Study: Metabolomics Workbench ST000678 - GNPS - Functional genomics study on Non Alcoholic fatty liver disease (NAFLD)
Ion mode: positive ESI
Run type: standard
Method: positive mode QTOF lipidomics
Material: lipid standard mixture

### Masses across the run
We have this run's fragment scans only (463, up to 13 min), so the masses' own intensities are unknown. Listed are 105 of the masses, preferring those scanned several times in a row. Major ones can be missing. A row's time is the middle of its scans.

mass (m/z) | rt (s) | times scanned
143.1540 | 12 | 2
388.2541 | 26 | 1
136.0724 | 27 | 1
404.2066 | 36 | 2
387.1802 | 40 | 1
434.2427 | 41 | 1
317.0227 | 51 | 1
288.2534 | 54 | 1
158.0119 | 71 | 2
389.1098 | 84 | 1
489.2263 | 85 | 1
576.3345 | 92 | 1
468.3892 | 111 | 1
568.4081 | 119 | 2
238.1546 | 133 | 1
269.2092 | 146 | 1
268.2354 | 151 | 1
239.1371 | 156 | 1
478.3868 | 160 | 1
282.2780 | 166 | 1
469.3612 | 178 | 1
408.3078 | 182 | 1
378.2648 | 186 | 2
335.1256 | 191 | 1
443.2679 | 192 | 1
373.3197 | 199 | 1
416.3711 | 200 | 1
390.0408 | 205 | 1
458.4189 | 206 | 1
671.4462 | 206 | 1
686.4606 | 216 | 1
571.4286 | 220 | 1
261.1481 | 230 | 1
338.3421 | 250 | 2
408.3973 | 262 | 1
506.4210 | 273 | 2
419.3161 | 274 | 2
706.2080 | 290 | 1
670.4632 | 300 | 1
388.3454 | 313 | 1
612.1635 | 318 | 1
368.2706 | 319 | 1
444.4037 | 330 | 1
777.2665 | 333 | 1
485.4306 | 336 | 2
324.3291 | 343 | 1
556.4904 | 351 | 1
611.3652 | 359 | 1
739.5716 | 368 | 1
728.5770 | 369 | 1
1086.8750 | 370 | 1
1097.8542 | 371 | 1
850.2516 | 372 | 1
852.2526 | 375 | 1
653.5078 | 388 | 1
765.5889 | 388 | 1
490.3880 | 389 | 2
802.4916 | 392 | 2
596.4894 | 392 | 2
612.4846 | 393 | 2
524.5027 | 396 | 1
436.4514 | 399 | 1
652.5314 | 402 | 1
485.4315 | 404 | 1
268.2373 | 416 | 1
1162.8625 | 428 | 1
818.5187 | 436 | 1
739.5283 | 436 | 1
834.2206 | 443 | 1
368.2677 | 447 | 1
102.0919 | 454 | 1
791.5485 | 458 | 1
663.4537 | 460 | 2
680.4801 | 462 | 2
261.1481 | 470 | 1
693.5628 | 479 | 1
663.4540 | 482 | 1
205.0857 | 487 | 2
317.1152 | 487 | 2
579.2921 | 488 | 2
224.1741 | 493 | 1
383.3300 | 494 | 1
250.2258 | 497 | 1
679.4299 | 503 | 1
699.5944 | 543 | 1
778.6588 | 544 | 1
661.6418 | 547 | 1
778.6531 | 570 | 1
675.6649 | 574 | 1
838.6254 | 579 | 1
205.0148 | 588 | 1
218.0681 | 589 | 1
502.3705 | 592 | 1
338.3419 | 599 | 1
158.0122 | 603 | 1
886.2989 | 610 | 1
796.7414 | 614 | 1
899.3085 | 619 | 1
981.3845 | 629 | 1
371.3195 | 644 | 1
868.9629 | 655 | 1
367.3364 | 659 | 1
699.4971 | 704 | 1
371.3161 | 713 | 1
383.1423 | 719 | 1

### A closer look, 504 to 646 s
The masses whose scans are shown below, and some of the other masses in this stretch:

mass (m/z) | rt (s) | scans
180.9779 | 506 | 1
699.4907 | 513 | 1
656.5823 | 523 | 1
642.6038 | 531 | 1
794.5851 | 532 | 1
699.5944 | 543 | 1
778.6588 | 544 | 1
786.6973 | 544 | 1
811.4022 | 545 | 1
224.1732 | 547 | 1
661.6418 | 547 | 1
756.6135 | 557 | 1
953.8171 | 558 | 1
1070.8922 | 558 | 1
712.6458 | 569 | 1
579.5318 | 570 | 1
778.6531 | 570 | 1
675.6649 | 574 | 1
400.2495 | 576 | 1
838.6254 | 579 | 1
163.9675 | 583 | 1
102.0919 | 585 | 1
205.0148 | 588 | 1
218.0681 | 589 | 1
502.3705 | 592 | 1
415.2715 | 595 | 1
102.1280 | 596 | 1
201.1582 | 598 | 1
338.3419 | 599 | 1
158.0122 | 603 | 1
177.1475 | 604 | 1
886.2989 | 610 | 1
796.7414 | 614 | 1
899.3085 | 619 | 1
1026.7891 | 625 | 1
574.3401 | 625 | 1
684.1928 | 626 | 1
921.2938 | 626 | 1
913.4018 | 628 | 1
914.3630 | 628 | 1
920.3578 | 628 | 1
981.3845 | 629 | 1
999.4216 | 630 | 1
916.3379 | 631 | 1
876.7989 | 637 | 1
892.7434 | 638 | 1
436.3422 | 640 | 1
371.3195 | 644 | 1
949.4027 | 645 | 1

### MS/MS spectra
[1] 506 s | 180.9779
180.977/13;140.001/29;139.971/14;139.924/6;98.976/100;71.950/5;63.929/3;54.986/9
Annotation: Likely inorganic or metal-containing ion.

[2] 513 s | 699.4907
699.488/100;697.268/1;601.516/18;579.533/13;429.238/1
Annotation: Ion C37H73NaO8P+, likely [M+Na]+ of C37H73O8P; structure open. Likely class: Glycerophospholipids.
Annotated peaks: 699.488 = C37H73NaO8P+ (precursor); 601.516 = C37H70NaO4+ (H3PO4 lost); 579.533 = C35H72NaO4+

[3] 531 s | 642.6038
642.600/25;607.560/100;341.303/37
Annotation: Ion formula probably C39H80NO5+.
Annotated peaks: 642.600 = C39H80NO5+ (precursor); 607.560 = C39H75O4+ (H2O + NH3 lost); 341.303 = C21H41O3+

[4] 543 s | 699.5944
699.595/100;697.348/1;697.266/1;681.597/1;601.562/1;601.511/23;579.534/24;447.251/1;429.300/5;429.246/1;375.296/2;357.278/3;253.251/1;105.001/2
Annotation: Likely inorganic or metal-containing ion.

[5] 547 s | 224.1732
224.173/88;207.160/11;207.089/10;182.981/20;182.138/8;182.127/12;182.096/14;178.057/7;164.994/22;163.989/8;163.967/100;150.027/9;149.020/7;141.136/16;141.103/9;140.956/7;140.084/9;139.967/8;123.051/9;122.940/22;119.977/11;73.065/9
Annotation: Losses from the precursor: C3H6 to 182.127. No confident formula. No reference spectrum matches.

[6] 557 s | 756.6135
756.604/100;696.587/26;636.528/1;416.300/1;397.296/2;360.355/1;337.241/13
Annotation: Formula candidates: C47H82NO6+, score 0.42. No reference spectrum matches.

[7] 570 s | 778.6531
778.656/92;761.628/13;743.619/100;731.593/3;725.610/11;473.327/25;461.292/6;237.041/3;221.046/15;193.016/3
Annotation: Losses from the precursor: NH3 to 761.628, H2O + NH3 to 743.619. No confident formula. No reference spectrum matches.

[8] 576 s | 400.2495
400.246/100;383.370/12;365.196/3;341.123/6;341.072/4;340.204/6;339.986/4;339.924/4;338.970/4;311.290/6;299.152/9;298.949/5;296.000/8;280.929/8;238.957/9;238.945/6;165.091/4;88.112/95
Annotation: Fragments with one fitting formula: 88.112 C5H14N+. Formula candidates: C24H34NO4+, score 0.08. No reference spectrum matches.

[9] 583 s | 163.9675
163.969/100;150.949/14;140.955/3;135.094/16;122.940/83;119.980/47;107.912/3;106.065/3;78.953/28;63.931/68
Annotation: Likely inorganic or metal-containing ion.

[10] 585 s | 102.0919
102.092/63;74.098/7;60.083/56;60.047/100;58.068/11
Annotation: Ion formula probably C5H12NO+.

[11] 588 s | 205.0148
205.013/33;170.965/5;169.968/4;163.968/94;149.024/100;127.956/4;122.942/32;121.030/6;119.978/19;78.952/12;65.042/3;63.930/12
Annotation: Ion C10H5O5+, likely [M+H]+ of C10H4O5; structure open. Much of the strong signal is not assigned to this ion.

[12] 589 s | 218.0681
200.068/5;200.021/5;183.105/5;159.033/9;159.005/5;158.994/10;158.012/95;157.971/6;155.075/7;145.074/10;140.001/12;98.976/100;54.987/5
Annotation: Probably not a sample metabolite as such: calcium adduct ion, CaC5H17NO4Na+.

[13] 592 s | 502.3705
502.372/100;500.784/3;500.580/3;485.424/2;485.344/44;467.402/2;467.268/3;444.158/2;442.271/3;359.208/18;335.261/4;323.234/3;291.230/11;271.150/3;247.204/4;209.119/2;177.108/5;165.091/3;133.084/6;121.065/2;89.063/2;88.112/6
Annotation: Losses from the precursor: NH3 to 485.344. Fragments with one fitting formula: 88.112 C5H14N+. No confident formula. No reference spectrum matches.

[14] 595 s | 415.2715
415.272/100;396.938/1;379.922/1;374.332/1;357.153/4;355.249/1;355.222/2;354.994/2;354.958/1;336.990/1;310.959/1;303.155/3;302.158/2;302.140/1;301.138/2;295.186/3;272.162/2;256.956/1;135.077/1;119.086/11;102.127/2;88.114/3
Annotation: Fragments with one fitting formula: 119.086 C9H11+, 102.127 C6H16N+. No confident formula. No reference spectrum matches.

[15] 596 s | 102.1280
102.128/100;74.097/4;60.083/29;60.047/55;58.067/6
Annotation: Ion formula probably C6H16N+.

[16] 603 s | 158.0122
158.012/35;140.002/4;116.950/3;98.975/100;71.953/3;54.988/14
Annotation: Likely inorganic or metal-containing ion.

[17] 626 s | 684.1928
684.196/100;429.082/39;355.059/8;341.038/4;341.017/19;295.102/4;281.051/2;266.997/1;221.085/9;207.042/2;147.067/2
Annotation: Likely siloxane background ion.

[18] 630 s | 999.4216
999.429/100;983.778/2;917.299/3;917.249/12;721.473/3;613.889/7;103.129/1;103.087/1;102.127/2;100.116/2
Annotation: Fragments with one fitting formula: 103.087 C4H11N2O+, 102.127 C6H16N+. No confident formula. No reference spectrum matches.

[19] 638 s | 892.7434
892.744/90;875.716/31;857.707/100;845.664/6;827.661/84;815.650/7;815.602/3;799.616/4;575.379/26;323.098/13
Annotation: Losses from the precursor: NH3 to 875.716, H2O + NH3 to 857.707. No confident formula. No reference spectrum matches.

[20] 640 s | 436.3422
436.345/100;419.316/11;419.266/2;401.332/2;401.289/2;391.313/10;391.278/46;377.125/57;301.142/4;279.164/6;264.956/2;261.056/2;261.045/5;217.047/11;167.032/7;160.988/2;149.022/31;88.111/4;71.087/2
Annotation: Ion formula probably C26H46NO4+. This ion alone may not settle the call.

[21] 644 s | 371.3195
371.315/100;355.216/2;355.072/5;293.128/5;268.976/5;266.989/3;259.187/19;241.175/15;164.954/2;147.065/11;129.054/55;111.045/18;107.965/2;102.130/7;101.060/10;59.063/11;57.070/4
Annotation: Fragments with one fitting formula: 111.045 C6H7O2+, 101.060 C5H9O2+, 57.070 C4H9+. No confident formula. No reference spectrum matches.

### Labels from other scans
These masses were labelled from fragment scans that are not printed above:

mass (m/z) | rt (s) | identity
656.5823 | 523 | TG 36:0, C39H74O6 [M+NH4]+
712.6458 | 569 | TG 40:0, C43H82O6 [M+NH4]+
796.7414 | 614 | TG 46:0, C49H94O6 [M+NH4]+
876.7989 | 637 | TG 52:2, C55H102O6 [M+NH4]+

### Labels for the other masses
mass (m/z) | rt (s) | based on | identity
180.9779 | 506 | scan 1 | probably an inorganic or metal-containing ion
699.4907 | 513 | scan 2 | probably C37H73O8P [M+Na]+
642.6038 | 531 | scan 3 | tentatively C39H80NO5+
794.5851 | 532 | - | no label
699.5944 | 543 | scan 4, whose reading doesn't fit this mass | no label
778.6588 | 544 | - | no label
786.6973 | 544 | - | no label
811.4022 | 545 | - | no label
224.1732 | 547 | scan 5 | no label
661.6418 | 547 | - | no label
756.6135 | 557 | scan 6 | no label
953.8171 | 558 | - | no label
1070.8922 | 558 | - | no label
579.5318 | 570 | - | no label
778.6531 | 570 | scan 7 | no label
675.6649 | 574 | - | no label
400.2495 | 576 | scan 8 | no label
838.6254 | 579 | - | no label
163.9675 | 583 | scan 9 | probably an inorganic or metal-containing ion
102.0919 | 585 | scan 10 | tentatively C5H12NO+
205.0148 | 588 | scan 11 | probably C10H4O5 [M+H]+ (the spectrum may be mixed)
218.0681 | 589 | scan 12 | probably a calcium adduct ion
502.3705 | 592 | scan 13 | no label
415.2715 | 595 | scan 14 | no label
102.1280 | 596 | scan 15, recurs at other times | tentatively C6H16N+ (perhaps background, or a peak's tail)
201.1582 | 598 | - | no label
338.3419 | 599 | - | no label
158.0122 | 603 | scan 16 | probably an inorganic or metal-containing ion
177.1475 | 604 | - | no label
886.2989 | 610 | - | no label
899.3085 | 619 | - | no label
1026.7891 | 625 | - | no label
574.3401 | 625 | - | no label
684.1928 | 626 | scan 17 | probably a siloxane background ion
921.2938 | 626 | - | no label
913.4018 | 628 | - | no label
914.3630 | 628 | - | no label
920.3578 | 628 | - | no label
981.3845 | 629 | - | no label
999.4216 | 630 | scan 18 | no label
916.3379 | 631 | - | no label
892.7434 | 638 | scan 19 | no label
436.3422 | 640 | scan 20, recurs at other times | tentatively C26H46NO4+ (perhaps background, or a peak's tail)
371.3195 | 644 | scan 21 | no label
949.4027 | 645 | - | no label